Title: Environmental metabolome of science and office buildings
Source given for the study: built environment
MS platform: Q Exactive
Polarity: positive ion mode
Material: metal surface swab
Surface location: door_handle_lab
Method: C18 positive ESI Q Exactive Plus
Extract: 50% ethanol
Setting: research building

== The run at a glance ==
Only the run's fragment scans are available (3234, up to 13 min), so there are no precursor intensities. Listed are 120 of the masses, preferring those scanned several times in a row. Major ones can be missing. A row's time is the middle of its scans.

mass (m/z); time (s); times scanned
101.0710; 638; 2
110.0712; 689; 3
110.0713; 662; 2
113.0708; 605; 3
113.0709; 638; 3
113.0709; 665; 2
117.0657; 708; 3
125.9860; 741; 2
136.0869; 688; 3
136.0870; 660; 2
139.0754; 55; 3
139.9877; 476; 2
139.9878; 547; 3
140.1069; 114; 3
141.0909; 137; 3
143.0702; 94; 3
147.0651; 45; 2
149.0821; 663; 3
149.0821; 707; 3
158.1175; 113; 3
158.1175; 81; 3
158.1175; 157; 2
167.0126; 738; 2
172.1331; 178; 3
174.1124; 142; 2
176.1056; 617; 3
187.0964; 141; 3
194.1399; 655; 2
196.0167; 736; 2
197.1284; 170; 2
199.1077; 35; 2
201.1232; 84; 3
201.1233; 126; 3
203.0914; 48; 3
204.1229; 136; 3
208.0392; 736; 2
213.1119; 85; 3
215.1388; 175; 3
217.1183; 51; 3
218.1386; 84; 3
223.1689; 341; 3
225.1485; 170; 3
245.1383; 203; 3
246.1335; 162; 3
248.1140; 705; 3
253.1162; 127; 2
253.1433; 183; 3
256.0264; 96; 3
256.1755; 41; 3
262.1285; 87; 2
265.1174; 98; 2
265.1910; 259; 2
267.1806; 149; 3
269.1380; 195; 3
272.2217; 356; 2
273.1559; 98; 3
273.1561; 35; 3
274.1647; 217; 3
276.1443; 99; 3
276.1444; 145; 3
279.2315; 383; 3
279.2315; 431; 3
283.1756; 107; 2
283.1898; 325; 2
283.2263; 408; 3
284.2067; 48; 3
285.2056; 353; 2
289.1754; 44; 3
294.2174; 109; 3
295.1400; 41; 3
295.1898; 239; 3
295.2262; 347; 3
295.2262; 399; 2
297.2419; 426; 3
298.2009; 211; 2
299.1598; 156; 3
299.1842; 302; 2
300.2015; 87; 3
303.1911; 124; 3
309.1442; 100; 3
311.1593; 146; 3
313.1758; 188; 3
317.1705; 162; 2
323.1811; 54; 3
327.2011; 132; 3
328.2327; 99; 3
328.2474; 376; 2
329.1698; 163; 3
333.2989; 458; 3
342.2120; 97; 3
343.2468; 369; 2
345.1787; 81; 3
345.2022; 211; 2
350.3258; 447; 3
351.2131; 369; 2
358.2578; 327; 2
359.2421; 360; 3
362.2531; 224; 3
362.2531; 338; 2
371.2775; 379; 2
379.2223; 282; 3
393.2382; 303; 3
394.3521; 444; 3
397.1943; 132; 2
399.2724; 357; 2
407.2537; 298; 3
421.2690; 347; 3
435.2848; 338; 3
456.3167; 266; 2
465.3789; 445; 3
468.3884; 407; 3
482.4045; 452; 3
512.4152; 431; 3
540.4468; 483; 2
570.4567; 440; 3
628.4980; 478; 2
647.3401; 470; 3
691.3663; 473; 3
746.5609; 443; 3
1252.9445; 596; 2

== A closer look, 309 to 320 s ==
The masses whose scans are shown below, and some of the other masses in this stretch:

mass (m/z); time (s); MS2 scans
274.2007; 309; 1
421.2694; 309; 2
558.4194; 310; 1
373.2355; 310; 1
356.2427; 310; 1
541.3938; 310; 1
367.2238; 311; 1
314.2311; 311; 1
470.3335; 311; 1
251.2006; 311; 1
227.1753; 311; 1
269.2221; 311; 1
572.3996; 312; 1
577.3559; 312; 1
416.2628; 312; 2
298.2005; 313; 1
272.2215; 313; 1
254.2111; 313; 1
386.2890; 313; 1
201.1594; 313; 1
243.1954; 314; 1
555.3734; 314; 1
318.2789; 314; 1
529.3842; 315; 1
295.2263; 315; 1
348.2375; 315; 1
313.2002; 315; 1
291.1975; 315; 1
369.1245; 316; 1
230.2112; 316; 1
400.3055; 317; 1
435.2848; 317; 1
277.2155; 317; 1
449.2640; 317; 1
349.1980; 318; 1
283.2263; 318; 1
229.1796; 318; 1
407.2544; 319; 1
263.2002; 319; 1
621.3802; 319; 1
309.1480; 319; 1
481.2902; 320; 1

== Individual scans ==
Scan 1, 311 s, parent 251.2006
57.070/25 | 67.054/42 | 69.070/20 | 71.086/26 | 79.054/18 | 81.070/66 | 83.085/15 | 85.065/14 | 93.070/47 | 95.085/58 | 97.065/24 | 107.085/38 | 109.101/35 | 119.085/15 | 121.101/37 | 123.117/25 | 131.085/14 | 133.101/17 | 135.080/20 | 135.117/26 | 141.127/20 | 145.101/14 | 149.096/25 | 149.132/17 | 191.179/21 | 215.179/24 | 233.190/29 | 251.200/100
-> Composition C16H27O2+; not identified further. Likely class: Fatty Acyls.
Assigned peaks: m/z 251.200 C16H27O2+ (precursor); m/z 233.190 C16H25O+ (H2O lost); m/z 215.179 C16H23+ (2 H2O lost); m/z 191.179 C14H23+ (C2H4O2 lost); m/z 149.132 C11H17+ (C5H10O2 lost); m/z 149.096 C10H13O+ (C6H14O lost); m/z 141.127 C9H17O+ (C7H10O lost); m/z 135.117 C10H15+ (C6H12O2 lost); m/z 135.080 C9H11O+ (C7H16O lost); m/z 133.101 C10H13+ (C6H14O2 lost); m/z 131.085 C10H11+; m/z 123.117 C9H15+ (C7H12O2 lost); m/z 121.101 C9H13+ (C7H14O2 lost); m/z 119.085 C9H11+ (C7H16O2 lost); m/z 109.101 C8H13+ (C8H14O2 lost); m/z 107.085 C8H11+ (C8H16O2 lost); m/z 97.065 C6H9O+ (C10H18O lost); m/z 95.085 C7H11+ (C9H16O2 lost); m/z 93.070 C7H9+ (C9H18O2 lost); m/z 85.065 C5H9O+ (C11H18O lost); m/z 83.085 C6H11+ (C10H16O2 lost); m/z 81.070 C6H9+ (C10H18O2 lost); m/z 79.054 C6H7+ (C10H20O2 lost); m/z 71.086 C5H11+ (C11H16O2 lost); m/z 69.070 C5H9+ (C11H18O2 lost); m/z 67.054 C5H7+ (C11H20O2 lost); m/z 57.070 C4H9+ (C12H18O2 lost)

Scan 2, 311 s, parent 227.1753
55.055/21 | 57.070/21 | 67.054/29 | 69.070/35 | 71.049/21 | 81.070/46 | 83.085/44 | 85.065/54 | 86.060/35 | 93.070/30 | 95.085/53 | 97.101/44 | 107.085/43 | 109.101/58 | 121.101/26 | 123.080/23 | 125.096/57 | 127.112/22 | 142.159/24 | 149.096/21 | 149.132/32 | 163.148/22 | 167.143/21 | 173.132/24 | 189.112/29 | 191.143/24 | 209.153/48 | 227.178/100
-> Small ions: 167.143 C11H19O+, 163.148 C12H19+, 149.132 C11H17+, 142.159 C9H20N+, 127.112 C8H15O+, 125.096 C8H13O+, 123.080 C8H11O+, 121.101 C9H13+, 109.101 C8H13+, 107.085 C8H11+, 97.101 C7H13+, 95.085 C7H11+, 93.070 C7H9+, 86.060 C4H8NO+, 85.065 C5H9O+, 83.085 C6H11+, 81.070 C6H9+, 71.049 C4H7O+, 69.070 C5H9+, 67.054 C5H7+, 57.070 C4H9+, 55.055 C4H7+. Candidate ion formulas, none certain: C12H23N2O2+ 0.36.

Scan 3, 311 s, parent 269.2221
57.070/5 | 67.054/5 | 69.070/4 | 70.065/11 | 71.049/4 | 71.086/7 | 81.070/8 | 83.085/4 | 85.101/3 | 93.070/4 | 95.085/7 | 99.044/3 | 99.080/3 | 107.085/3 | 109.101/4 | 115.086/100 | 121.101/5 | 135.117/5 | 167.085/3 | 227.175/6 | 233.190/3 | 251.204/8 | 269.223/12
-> Best ion formula, uncertain: C15H29N2O2+.
Assigned peaks: m/z 269.223 C15H29N2O2+ (precursor); m/z 227.175 C12H23N2O2+ (C3H6 lost); m/z 135.117 C10H15+ (C5H14N2O2 lost); m/z 121.101 C9H13+ (C6H16N2O2 lost); m/z 115.086 C5H11N2O+ (C10H18O lost); m/z 95.085 C7H11+ (C8H18N2O2 lost); m/z 83.085 C6H11+ (C9H18N2O2 lost); m/z 81.070 C6H9+ (C9H20N2O2 lost); m/z 71.086 C5H11+ (C10H18N2O2 lost); m/z 70.065 C4H8N+ (C11H21NO2 lost); m/z 69.070 C5H9+; m/z 67.054 C5H7+; m/z 57.070 C4H9+

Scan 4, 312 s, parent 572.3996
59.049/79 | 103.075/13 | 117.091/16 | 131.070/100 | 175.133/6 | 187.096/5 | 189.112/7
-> Ion C27H58NO11+, likely [M+NH4]+ of C27H54O11; structure open.
Ranked candidates for C27H54O11 [M+NH4]+: CC(O)COC(C)COC(C)COC(C)COC(C)COC(C)COC(C)COC(C)COC(C)C(=O)O (in silico): 0.10; CC(O)COC(C)COC(C)COC(C)C(=O)OC(C)COC(C)COC(C)COC(C)COC(C)CO: 0.08; CC(O)COC(C)COC(C)COC(C)COC(C)COC(C)COC(C)COC(C)COCCC(=O)O: 0.07; something else: 0.75
Assigned peaks: m/z 189.112 C9H17O4+; m/z 187.096 C9H15O4+; m/z 175.133 C9H19O3+; m/z 131.070 C6H11O3+; m/z 117.091 C6H13O2+; m/z 103.075 C5H11O2+; m/z 59.049 C3H7O+

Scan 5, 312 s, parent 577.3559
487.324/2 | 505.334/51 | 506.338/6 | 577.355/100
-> Comes out with scan 4, and the two masses fit one molecule, C27H54O11, as [M+NH4]+ there and [M+Na]+ here. So this ion is probably C27H54NaO11+.
Ranked candidates for C27H54O11 [M+Na]+: CC(O)COC(C)COC(C)COC(C)COC(C)COC(C)COC(C)COC(C)COCCC(=O)O: 0.20; CC(CO)OCC(C)OCC(C)OCC(C)OCC(C)OCC(C)OCC(C)OCC(C)OCCC(=O)O (in silico): 0.04; something else: 0.76
Assigned peaks: m/z 577.355 C27H54NaO11+ (precursor); m/z 505.334 C24H50NaO9+ (C3H4O2 lost)

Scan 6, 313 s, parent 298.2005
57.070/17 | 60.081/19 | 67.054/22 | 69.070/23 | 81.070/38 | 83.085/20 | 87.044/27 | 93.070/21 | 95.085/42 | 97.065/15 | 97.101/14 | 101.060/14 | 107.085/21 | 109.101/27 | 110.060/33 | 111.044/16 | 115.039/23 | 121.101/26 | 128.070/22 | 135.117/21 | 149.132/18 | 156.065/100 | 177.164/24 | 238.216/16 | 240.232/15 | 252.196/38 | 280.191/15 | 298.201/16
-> Composition C16H28NO4+; not identified further.
Assigned peaks: m/z 298.201 C16H28NO4+ (precursor); m/z 280.191 C16H26NO3+ (H2O lost); m/z 252.196 C15H26NO2+ (CH2O2 lost); m/z 177.164 C13H21+ (C3H7NO4 lost); m/z 156.065 C7H10NO3+ (C9H18O lost); m/z 149.132 C11H17+ (C5H11NO4 lost); m/z 135.117 C10H15+ (C6H13NO4 lost); m/z 128.070 C6H10NO2+ (C10H18O2 lost); m/z 121.101 C9H13+ (C7H15NO4 lost); m/z 115.039 C5H7O3+ (C11H21NO lost); m/z 111.044 C6H7O2+ (C10H21NO2 lost); m/z 110.060 C6H8NO+ (C10H20O3 lost); m/z 109.101 C8H13+ (C8H15NO4 lost); m/z 107.085 C8H11+ (C8H17NO4 lost); m/z 101.060 C5H9O2+ (C11H19NO2 lost); m/z 97.101 C7H13+; m/z 97.065 C6H9O+; m/z 95.085 C7H11+; m/z 93.070 C7H9+; m/z 87.044 C4H7O2+; m/z 83.085 C6H11+; m/z 81.070 C6H9+; m/z 69.070 C5H9+; m/z 67.054 C5H7+; m/z 60.081 C3H10N+; m/z 57.070 C4H9+

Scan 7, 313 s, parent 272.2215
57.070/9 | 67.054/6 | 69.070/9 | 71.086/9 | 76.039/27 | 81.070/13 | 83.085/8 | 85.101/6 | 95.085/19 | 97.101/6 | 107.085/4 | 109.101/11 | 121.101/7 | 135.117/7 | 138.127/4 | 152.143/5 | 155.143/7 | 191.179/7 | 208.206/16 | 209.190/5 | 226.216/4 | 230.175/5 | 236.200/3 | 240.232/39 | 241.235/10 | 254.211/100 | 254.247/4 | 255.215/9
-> Ion C15H30NO3+, likely [M+H]+ of C15H29NO3; structure open.
Assigned peaks: m/z 254.211 C15H28NO2+ (H2O lost); m/z 230.175 C12H24NO3+ (C3H6 lost); m/z 226.216 C14H28NO+ (CH2O2 lost); m/z 209.190 C14H25O+ (CH5NO2 lost); m/z 208.206 C14H26N+ (CH2O2 + H2O lost); m/z 191.179 C14H23+; m/z 155.143 C10H19O+ (C5H11NO2 lost); m/z 152.143 C10H18N+ (C5H12O3 lost); m/z 138.127 C9H16N+ (C6H14O3 lost); m/z 135.117 C10H15+; m/z 121.101 C9H13+; m/z 109.101 C8H13+ (C7H17NO3 lost); m/z 97.101 C7H13+ (C8H17NO3 lost); m/z 95.085 C7H11+ (C8H19NO3 lost); m/z 85.101 C6H13+ (C9H17NO3 lost); m/z 83.085 C6H11+ (C9H19NO3 lost); m/z 81.070 C6H9+ (C9H21NO3 lost); m/z 76.039 C2H6NO2+ (C13H24O lost); m/z 71.086 C5H11+; m/z 69.070 C5H9+; m/z 67.054 C5H7+; m/z 57.070 C4H9+

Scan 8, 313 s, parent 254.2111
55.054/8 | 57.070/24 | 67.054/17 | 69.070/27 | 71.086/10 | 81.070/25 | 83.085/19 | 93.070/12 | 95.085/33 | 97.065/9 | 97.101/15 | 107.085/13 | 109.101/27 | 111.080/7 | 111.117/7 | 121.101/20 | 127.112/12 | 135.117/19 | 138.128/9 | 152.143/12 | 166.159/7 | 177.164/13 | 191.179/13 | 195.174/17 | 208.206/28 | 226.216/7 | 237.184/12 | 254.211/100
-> Elutes with scan 7, and the two masses fit one molecule, C15H29NO3, as [M+H]+ there and [M+H-H2O]+ here. That would make the ion C15H28NO2+.
Assigned peaks: m/z 254.211 C15H28NO2+ (precursor); m/z 226.216 C14H28NO+ (CO lost); m/z 208.206 C14H26N+ (CH2O2 lost); m/z 195.174 C13H23O+ (C2H5NO lost); m/z 191.179 C14H23+ (CH5NO2 lost); m/z 177.164 C13H21+ (C2H7NO2 lost); m/z 166.159 C11H20N+ (C4H8O2 lost); m/z 152.143 C10H18N+ (C5H10O2 lost); m/z 138.128 C9H16N+ (C6H12O2 lost); m/z 135.117 C10H15+ (C5H13NO2 lost); m/z 127.112 C8H15O+ (C7H13NO lost); m/z 121.101 C9H13+ (C6H15NO2 lost); m/z 111.117 C8H15+ (C7H13NO2 lost); m/z 111.080 C7H11O+ (C8H17NO lost); m/z 109.101 C8H13+ (C7H15NO2 lost); m/z 107.085 C8H11+ (C7H17NO2 lost); m/z 97.101 C7H13+ (C8H15NO2 lost); m/z 97.065 C6H9O+ (C9H19NO lost); m/z 95.085 C7H11+ (C8H17NO2 lost); m/z 93.070 C7H9+ (C8H19NO2 lost); m/z 83.085 C6H11+ (C9H17NO2 lost); m/z 81.070 C6H9+ (C9H19NO2 lost); m/z 71.086 C5H11+ (C10H17NO2 lost); m/z 69.070 C5H9+ (C10H19NO2 lost); m/z 67.054 C5H7+ (C10H21NO2 lost); m/z 57.070 C4H9+ (C11H19NO2 lost); m/z 55.054 C4H7+ (C11H21NO2 lost)

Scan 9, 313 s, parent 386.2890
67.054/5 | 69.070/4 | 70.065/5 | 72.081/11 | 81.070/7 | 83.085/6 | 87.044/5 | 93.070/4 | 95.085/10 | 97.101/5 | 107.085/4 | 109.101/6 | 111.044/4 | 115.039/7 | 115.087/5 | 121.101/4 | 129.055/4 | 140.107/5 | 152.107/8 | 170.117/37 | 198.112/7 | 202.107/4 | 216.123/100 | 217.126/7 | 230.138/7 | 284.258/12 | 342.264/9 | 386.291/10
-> Best ion formula, uncertain: C21H40NO5+.
Assigned peaks: m/z 386.291 C21H40NO5+ (precursor); m/z 342.264 C19H36NO4+ (C2H4O lost); m/z 284.258 C17H34NO2+ (C4H6O3 lost); m/z 230.138 C11H20NO4+ (C10H20O lost); m/z 216.123 C10H18NO4+ (C11H22O lost); m/z 202.107 C9H16NO4+ (C12H24O lost); m/z 198.112 C10H16NO3+ (C11H24O2 lost); m/z 170.117 C9H16NO2+; m/z 152.107 C9H14NO+; m/z 140.107 C8H14NO+; m/z 129.055 C6H9O3+; m/z 115.039 C5H7O3+; m/z 111.044 C6H7O2+; m/z 109.101 C8H13+; m/z 107.085 C8H11+; m/z 97.101 C7H13+; m/z 95.085 C7H11+; m/z 87.044 C4H7O2+; m/z 83.085 C6H11+; m/z 81.070 C6H9+; m/z 72.081 C4H10N+; m/z 70.065 C4H8N+; m/z 69.070 C5H9+; m/z 67.054 C5H7+

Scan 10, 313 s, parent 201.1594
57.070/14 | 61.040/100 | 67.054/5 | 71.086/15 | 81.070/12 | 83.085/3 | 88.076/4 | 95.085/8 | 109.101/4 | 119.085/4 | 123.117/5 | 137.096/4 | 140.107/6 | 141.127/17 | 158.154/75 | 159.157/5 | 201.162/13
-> Ion C10H21N2O2+, likely [M+H]+ of C10H20N2O2; structure open.
Ranked candidates for C10H20N2O2 [M+H]+: N-carbamoylnonanamide, CCCCCCCCC(=O)NC(N)=O: 0.49; something else: 0.51
Assigned peaks: m/z 158.154 C9H20NO+ (HNCO lost); m/z 141.127 C9H17O+ (CH4N2O lost); m/z 140.107 C8H14NO+ (C2H7NO lost); m/z 123.117 C9H15+ (CH6N2O2 lost); m/z 119.085 C9H11+; m/z 95.085 C7H11+ (C3H10N2O2 lost); m/z 88.076 C4H10NO+ (C6H11NO lost); m/z 81.070 C6H9+ (C4H12N2O2 lost); m/z 71.086 C5H11+ (C5H10N2O2 lost); m/z 67.054 C5H7+ (C5H14N2O2 lost); m/z 57.070 C4H9+ (C6H12N2O2 lost)

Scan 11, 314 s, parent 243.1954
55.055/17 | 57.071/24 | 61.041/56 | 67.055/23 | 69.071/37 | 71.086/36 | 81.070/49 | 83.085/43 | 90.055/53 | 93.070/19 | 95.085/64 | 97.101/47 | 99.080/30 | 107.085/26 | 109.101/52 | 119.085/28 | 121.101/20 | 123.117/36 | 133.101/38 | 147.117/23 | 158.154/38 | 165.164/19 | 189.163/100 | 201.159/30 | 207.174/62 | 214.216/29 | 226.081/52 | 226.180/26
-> Composition C14H27O3+; not identified further.
Assigned peaks: m/z 207.174 C14H23O+ (2 H2O lost); m/z 189.163 C14H21+ (3 H2O lost); m/z 165.164 C12H21+ (C2H6O3 lost); m/z 147.117 C11H15+; m/z 133.101 C10H13+; m/z 123.117 C9H15+ (C5H12O3 lost); m/z 121.101 C9H13+; m/z 119.085 C9H11+; m/z 109.101 C8H13+ (C6H14O3 lost); m/z 107.085 C8H11+; m/z 99.080 C6H11O+ (C8H16O2 lost); m/z 97.101 C7H13+ (C7H14O3 lost); m/z 95.085 C7H11+ (C7H16O3 lost); m/z 93.070 C7H9+; m/z 83.085 C6H11+ (C8H16O3 lost); m/z 81.070 C6H9+ (C8H18O3 lost); m/z 71.086 C5H11+ (C9H16O3 lost); m/z 69.071 C5H9+ (C9H18O3 lost); m/z 67.055 C5H7+ (C9H20O3 lost); m/z 57.071 C4H9+ (C10H18O3 lost); m/z 55.055 C4H7+ (C10H20O3 lost)

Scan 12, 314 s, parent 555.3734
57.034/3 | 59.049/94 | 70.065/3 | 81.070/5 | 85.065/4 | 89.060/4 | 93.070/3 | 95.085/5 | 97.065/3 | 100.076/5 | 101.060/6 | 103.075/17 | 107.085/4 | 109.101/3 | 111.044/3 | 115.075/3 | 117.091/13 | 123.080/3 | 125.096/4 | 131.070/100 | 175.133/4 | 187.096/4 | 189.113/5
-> Appears at about the same time as scan 4, and together they fit one molecule, C27H54O11, as [M+NH4]+ there and [M+H]+ here. The ion is then C27H55O11+.
Assigned peaks: m/z 189.113 C9H17O4+; m/z 187.096 C9H15O4+; m/z 131.070 C6H11O3+; m/z 117.091 C6H13O2+; m/z 103.075 C5H11O2+; m/z 101.060 C5H9O2+; m/z 95.085 C7H11+; m/z 89.060 C4H9O2+; m/z 85.065 C5H9O+; m/z 81.070 C6H9+; m/z 59.049 C3H7O+

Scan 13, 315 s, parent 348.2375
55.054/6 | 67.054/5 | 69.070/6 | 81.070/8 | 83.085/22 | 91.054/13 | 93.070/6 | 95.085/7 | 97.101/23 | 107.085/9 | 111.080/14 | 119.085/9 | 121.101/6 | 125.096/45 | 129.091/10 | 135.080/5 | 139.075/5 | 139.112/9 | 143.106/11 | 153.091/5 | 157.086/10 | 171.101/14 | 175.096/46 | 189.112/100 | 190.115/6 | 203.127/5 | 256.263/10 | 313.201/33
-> Ion C17H34NO6+, likely [M+NH4]+ of C17H30O6; structure open.
Assigned peaks: m/z 313.201 C17H29O5+ (H2O + NH3 lost); m/z 203.127 C10H19O4+ (C7H15NO2 lost); m/z 189.112 C9H17O4+ (C8H17NO2 lost); m/z 175.096 C8H15O4+ (C9H19NO2 lost); m/z 171.101 C9H15O3+ (C8H19NO3 lost); m/z 157.086 C8H13O3+ (C9H21NO3 lost); m/z 153.091 C9H13O2+; m/z 143.106 C8H15O2+; m/z 139.112 C9H15O+; m/z 139.075 C8H11O2+; m/z 135.080 C9H11O+; m/z 129.091 C7H13O2+; m/z 125.096 C8H13O+; m/z 121.101 C9H13+; m/z 119.085 C9H11+; m/z 111.080 C7H11O+; m/z 107.085 C8H11+; m/z 97.101 C7H13+; m/z 95.085 C7H11+; m/z 93.070 C7H9+; m/z 91.054 C7H7+; m/z 83.085 C6H11+; m/z 81.070 C6H9+; m/z 69.070 C5H9+; m/z 67.054 C5H7+; m/z 55.054 C4H7+

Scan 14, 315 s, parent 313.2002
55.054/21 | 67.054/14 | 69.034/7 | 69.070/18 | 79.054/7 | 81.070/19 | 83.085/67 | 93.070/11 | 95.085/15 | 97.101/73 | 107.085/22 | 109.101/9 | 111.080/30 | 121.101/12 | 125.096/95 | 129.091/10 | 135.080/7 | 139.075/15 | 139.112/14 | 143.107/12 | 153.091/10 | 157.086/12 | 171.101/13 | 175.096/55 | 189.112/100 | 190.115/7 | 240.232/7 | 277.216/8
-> Comes out with scan 13, and together they fit one molecule, C17H30O6, as [M+NH4]+ there and [M+H-H2O]+ here. So this ion is probably C17H29O5+.
Assigned peaks: m/z 189.112 C9H17O4+ (C8H12O lost); m/z 175.096 C8H15O4+ (C9H14O lost); m/z 171.101 C9H15O3+ (C8H14O2 lost); m/z 157.086 C8H13O3+ (C9H16O2 lost); m/z 153.091 C9H13O2+ (C8H16O3 lost); m/z 143.107 C8H15O2+ (C9H14O3 lost); m/z 139.112 C9H15O+ (C8H14O4 lost); m/z 139.075 C8H11O2+ (C9H18O3 lost); m/z 135.080 C9H11O+ (C8H18O4 lost); m/z 129.091 C7H13O2+ (C10H16O3 lost); m/z 125.096 C8H13O+ (C9H16O4 lost); m/z 121.101 C9H13+ (C8H16O5 lost); m/z 111.080 C7H11O+; m/z 109.101 C8H13+; m/z 107.085 C8H11+; m/z 97.101 C7H13+; m/z 95.085 C7H11+; m/z 93.070 C7H9+; m/z 83.085 C6H11+; m/z 81.070 C6H9+; m/z 79.054 C6H7+; m/z 69.070 C5H9+; m/z 69.034 C4H5O+; m/z 67.054 C5H7+; m/z 55.054 C4H7+

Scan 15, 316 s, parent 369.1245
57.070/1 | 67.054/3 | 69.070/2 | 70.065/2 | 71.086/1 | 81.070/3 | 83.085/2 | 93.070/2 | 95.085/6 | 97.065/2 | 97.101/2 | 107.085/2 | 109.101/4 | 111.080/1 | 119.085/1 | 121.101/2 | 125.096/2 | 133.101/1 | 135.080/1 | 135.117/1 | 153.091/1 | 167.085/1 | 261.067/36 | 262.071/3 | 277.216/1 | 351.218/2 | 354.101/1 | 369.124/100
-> Ion C21H22O4P+, likely [M+H]+ of C21H21O4P; structure open.
Ranked candidates for C21H21O4P [M+H]+: 1-bis(4-methoxyphenyl)phosphoryl-4-methoxybenzene, COc1ccc(P(=O)(c2ccc(OC)cc2)c2ccc(OC)cc2)cc1: 0.32; 1-bis(2-methoxyphenyl)phosphoryl-2-methoxybenzene, COc1ccccc1P(=O)(c1ccccc1OC)c1ccccc1OC: 0.04; something else: 0.64
Assigned peaks: m/z 369.124 C21H22O4P+ (precursor); m/z 261.067 C14H14O3P+ (C7H8O lost); m/z 135.117 C10H15+; m/z 133.101 C10H13+; m/z 125.096 C8H13O+; m/z 121.101 C9H13+; m/z 119.085 C9H11+; m/z 111.080 C7H11O+; m/z 109.101 C8H13+; m/z 107.085 C8H11+; m/z 97.101 C7H13+; m/z 97.065 C6H9O+; m/z 95.085 C7H11+; m/z 93.070 C7H9+; m/z 83.085 C6H11+; m/z 81.070 C6H9+; m/z 69.070 C5H9+; m/z 67.054 C5H7+

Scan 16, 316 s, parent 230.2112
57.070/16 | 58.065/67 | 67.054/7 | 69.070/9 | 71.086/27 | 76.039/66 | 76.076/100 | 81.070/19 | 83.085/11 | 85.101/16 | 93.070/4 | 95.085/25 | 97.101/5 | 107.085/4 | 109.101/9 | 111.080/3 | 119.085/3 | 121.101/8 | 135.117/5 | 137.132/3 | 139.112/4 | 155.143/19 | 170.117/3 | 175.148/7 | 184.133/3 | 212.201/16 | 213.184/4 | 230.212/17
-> Ion C13H28NO2+, likely [M+H]+ of C13H27NO2; structure open. Likely class: Fatty Acyls.
Ranked candidates for C13H27NO2 [M+H]+: N-(2-hydroxypropyl)decanamide, CCCCCCCCCC(=O)NCC(C)O: 0.44; something else: 0.56
Assigned peaks: m/z 230.212 C13H28NO2+ (precursor); m/z 213.184 C13H25O2+ (NH3 lost); m/z 212.201 C13H26NO+ (H2O lost); m/z 155.143 C10H19O+ (C3H9NO lost); m/z 135.117 C10H15+; m/z 121.101 C9H13+; m/z 109.101 C8H13+; m/z 107.085 C8H11+; m/z 97.101 C7H13+ (C6H15NO2 lost); m/z 95.085 C7H11+; m/z 93.070 C7H9+; m/z 85.101 C6H13+ (C7H15NO2 lost); m/z 83.085 C6H11+ (C7H17NO2 lost); m/z 81.070 C6H9+; m/z 76.076 C3H10NO+ (C10H18O lost); m/z 76.039 C2H6NO2+ (C11H22 lost); m/z 71.086 C5H11+ (C8H17NO2 lost); m/z 69.070 C5H9+ (C8H19NO2 lost); m/z 67.054 C5H7+; m/z 58.065 C3H8N+ (C10H20O2 lost); m/z 57.070 C4H9+ (C9H19NO2 lost)

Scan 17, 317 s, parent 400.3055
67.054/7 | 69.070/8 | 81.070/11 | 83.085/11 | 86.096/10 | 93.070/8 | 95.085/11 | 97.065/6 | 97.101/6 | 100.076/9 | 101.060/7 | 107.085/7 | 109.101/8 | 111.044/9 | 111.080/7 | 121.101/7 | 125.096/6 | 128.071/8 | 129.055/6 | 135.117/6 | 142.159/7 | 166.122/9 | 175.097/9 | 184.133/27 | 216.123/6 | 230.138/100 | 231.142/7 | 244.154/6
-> Best ion formula, uncertain: C22H42NO5+.
Assigned peaks: m/z 244.154 C12H22NO4+ (C10H20O lost); m/z 230.138 C11H20NO4+ (C11H22O lost); m/z 216.123 C10H18NO4+ (C12H24O lost); m/z 184.133 C10H18NO2+; m/z 175.097 C8H15O4+; m/z 166.122 C10H16NO+; m/z 142.159 C9H20N+; m/z 135.117 C10H15+; m/z 129.055 C6H9O3+; m/z 128.071 C6H10NO2+; m/z 125.096 C8H13O+; m/z 121.101 C9H13+; m/z 111.080 C7H11O+; m/z 111.044 C6H7O2+; m/z 109.101 C8H13+; m/z 107.085 C8H11+; m/z 101.060 C5H9O2+; m/z 100.076 C5H10NO+; m/z 97.101 C7H13+; m/z 97.065 C6H9O+; m/z 95.085 C7H11+; m/z 93.070 C7H9+; m/z 86.096 C5H12N+; m/z 83.085 C6H11+; m/z 81.070 C6H9+; m/z 69.070 C5H9+; m/z 67.054 C5H7+

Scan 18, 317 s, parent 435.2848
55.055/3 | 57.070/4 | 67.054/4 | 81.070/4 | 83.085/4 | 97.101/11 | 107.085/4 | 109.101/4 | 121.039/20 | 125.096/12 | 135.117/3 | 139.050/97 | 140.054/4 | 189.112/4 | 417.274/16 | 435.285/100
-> Composition C24H39N2O5+; not identified further.
Assigned peaks: m/z 435.285 C24H39N2O5+ (precursor); m/z 417.274 C24H37N2O4+ (H2O lost); m/z 189.112 C9H17O4+; m/z 139.050 C6H7N2O2+; m/z 125.096 C8H13O+; m/z 121.039 C6H5N2O+; m/z 109.101 C8H13+; m/z 107.085 C8H11+; m/z 97.101 C7H13+; m/z 83.085 C6H11+; m/z 67.054 C5H7+; m/z 57.070 C4H9+

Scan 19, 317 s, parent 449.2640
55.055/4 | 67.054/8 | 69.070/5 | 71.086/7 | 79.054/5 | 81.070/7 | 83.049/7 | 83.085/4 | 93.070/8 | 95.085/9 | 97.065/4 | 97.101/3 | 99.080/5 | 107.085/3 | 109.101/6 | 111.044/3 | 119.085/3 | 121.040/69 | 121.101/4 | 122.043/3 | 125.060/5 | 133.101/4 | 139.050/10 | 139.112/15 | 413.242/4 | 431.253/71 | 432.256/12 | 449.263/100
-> Level 4: C24H36N2O6 | [M+H]+.
Assigned peaks: m/z 449.263 C24H37N2O6+ (precursor); m/z 431.253 C24H35N2O5+ (H2O lost); m/z 413.242 C24H33N2O4+ (2 H2O lost); m/z 139.112 C9H15O+; m/z 139.050 C6H7N2O2+; m/z 133.101 C10H13+; m/z 125.060 C7H9O2+; m/z 121.101 C9H13+; m/z 121.040 C6H5N2O+; m/z 119.085 C9H11+; m/z 111.044 C6H7O2+; m/z 109.101 C8H13+; m/z 107.085 C8H11+; m/z 99.080 C6H11O+; m/z 97.101 C7H13+; m/z 97.065 C6H9O+; m/z 95.085 C7H11+; m/z 93.070 C7H9+; m/z 83.085 C6H11+; m/z 83.049 C5H7O+; m/z 81.070 C6H9+; m/z 79.054 C6H7+; m/z 71.086 C5H11+; m/z 69.070 C5H9+; m/z 67.054 C5H7+; m/z 55.055 C4H7+

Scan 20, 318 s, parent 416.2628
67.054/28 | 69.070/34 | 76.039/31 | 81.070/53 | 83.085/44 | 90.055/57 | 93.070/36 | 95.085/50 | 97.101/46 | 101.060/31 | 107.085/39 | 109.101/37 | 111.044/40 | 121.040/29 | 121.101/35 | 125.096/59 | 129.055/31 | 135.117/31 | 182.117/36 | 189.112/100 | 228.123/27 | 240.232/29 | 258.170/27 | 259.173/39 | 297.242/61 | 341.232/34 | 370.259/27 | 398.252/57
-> Best ion formula, uncertain: C21H38NO7+.
Assigned peaks: m/z 398.252 C21H36NO6+ (H2O lost); m/z 370.259 C20H36NO5+ (CH2O2 lost); m/z 341.232 C19H33O5+ (C2H5NO2 lost); m/z 297.242 C18H33O3+ (C3H5NO4 lost); m/z 258.170 C13H24NO4+ (C8H14O3 lost); m/z 240.232 C15H30NO+ (C6H8O6 lost); m/z 228.123 C11H18NO4+ (C10H20O3 lost); m/z 189.112 C9H17O4+; m/z 182.117 C10H16NO2+; m/z 135.117 C10H15+; m/z 129.055 C6H9O3+; m/z 125.096 C8H13O+; m/z 121.101 C9H13+; m/z 111.044 C6H7O2+; m/z 109.101 C8H13+; m/z 107.085 C8H11+; m/z 101.060 C5H9O2+; m/z 97.101 C7H13+; m/z 95.085 C7H11+; m/z 93.070 C7H9+; m/z 90.055 C3H8NO2+; m/z 83.085 C6H11+; m/z 81.070 C6H9+; m/z 76.039 C2H6NO2+; m/z 69.070 C5H9+; m/z 67.054 C5H7+

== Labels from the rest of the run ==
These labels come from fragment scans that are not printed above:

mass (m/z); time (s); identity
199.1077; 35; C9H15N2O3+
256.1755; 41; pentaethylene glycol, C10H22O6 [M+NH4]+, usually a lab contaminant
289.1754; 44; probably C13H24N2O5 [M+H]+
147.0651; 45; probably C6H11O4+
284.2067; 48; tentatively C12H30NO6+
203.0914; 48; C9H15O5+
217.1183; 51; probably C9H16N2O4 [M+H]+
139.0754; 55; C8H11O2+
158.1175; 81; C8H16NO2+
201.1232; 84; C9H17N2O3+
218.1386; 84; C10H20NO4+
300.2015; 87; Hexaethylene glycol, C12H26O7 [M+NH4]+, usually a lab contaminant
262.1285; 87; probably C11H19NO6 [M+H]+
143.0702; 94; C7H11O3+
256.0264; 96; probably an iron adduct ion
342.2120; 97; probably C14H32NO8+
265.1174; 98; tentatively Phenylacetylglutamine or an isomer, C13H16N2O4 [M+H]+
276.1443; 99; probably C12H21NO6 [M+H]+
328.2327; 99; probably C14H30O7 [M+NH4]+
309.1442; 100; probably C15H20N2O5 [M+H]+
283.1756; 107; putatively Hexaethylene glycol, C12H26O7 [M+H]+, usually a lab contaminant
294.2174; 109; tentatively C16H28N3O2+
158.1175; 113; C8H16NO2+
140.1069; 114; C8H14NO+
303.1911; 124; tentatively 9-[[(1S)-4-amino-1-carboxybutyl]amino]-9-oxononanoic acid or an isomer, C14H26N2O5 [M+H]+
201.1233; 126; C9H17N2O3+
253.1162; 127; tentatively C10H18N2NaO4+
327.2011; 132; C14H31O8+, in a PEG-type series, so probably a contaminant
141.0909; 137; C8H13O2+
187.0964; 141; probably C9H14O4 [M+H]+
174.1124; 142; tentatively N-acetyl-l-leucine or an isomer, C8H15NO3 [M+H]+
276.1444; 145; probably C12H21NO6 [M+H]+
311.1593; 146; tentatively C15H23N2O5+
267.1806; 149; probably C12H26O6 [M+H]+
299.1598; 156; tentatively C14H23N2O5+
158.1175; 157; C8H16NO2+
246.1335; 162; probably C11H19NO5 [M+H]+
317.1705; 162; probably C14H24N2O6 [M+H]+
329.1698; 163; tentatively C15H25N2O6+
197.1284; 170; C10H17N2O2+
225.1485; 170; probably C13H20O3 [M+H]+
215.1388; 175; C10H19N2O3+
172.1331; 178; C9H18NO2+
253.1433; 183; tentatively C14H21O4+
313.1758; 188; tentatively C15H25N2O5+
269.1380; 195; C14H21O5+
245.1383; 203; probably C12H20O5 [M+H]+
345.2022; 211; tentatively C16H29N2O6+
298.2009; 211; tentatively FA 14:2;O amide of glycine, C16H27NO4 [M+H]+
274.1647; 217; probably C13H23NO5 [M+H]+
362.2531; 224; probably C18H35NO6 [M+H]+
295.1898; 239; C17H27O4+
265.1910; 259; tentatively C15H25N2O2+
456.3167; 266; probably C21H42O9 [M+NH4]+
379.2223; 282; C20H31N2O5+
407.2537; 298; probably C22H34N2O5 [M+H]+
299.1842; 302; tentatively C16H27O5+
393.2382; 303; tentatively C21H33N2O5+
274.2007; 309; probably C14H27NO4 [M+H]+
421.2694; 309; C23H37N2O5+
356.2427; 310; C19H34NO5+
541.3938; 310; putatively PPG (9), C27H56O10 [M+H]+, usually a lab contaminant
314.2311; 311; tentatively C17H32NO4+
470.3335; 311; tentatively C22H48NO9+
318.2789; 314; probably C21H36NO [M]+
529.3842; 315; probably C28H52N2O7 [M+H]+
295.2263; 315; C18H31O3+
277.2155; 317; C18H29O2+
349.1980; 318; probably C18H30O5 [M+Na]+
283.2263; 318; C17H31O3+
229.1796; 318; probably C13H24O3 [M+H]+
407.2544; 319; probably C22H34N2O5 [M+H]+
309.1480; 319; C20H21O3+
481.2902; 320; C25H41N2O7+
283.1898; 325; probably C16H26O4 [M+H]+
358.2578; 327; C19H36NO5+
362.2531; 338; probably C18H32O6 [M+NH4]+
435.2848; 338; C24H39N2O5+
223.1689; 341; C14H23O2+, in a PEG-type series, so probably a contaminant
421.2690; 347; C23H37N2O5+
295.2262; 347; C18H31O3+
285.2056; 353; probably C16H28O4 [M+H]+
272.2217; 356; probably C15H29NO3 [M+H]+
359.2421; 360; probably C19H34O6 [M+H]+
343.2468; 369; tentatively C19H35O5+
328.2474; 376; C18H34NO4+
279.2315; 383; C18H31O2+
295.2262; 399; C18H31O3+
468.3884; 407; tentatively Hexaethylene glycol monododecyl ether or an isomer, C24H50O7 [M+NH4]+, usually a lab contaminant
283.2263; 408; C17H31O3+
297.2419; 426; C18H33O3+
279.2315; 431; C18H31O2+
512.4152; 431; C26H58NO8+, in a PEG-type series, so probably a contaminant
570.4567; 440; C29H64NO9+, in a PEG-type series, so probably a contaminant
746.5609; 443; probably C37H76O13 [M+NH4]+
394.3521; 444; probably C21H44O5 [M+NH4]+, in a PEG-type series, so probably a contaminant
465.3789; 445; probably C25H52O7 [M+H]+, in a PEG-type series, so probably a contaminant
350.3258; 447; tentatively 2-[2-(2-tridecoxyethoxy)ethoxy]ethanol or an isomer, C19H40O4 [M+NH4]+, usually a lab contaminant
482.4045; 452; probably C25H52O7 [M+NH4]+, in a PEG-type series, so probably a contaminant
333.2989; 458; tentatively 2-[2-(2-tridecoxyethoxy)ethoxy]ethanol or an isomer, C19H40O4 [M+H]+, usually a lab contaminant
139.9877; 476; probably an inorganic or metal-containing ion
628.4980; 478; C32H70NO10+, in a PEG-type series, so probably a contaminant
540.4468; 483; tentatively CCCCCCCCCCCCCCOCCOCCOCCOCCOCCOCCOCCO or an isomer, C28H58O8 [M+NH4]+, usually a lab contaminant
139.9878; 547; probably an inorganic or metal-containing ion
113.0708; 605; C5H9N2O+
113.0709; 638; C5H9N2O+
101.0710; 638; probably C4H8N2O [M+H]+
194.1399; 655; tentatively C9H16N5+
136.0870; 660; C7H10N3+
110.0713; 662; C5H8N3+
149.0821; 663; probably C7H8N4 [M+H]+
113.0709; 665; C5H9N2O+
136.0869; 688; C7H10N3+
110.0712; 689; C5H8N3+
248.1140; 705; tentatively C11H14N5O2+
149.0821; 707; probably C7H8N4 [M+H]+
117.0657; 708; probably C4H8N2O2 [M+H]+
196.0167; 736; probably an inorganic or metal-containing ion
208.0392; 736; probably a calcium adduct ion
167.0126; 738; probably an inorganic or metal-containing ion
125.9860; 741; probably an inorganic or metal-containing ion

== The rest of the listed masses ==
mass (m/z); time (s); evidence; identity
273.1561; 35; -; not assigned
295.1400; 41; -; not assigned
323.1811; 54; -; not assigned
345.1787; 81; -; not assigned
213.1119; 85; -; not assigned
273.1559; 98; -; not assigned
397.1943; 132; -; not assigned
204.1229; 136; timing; probably [M+NH4]+ of the molecule that gives 187.0964 (C9H14O4)
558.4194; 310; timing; probably [M+NH4]+ of the molecule that gives 541.3938 (putatively PPG (9)), usually a lab contaminant
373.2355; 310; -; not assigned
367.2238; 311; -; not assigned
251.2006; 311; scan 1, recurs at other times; C16H27O2+ (perhaps background, or a peak's tail)
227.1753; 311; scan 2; not assigned
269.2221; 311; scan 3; tentatively C15H29N2O2+
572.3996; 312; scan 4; probably C27H54O11 [M+NH4]+
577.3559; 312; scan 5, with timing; probably [M+Na]+ of the molecule that gives 572.3996 (C27H54O11)
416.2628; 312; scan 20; tentatively C21H38NO7+
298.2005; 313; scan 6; C16H28NO4+
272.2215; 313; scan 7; probably C15H29NO3 [M+H]+
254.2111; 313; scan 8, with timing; probably [M+H-H2O]+ of the molecule that gives 272.2215 (C15H29NO3)
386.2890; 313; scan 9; tentatively C21H40NO5+
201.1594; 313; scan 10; probably C10H20N2O2 [M+H]+
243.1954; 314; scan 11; C14H27O3+
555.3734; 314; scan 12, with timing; probably [M+H]+ of the molecule that gives 572.3996 (C27H54O11)
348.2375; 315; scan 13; probably C17H30O6 [M+NH4]+
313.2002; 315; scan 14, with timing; probably [M+H-H2O]+ of the molecule that gives 348.2375 (C17H30O6)
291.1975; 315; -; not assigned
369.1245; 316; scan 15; probably C21H21O4P [M+H]+
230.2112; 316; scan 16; probably C13H27NO2 [M+H]+
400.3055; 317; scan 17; tentatively C22H42NO5+
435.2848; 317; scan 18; C24H39N2O5+
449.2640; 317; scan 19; probably C24H36N2O6 [M+H]+
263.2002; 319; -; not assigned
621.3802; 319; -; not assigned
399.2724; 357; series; probably a PEG-type polymer or detergent, one of a series 44.026 Da apart in neutral mass
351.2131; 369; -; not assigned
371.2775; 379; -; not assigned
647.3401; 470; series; probably a PEG-type polymer or detergent, one of a series 44.026 Da apart in neutral mass
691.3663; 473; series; probably a PEG-type polymer or detergent, one of a series 44.026 Da apart in neutral mass
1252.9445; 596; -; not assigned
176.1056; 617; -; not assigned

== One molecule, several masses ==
- At 141 s, 2 masses probably come from one molecule, C9H14O4: 187.0964 [M+H]+ and 204.1229 [M+NH4]+.
- At 310 s, 2 masses probably come from one molecule, putatively PPG (9) (C27H56O10), usually a lab contaminant: 541.3938 [M+H]+ and 558.4194 [M+NH4]+.
- At 312 s, 3 masses probably come from one molecule, C27H54O11: 572.3996 [M+NH4]+, 555.3734 [M+H]+ and 577.3559 [M+Na]+.
- At 313 s, 2 masses probably come from one molecule, C15H29NO3: 272.2215 [M+H]+ and 254.2111 [M+H-H2O]+.
- At 315 s, 2 masses probably come from one molecule, C17H30O6: 348.2375 [M+NH4]+ and 313.2002 [M+H-H2O]+.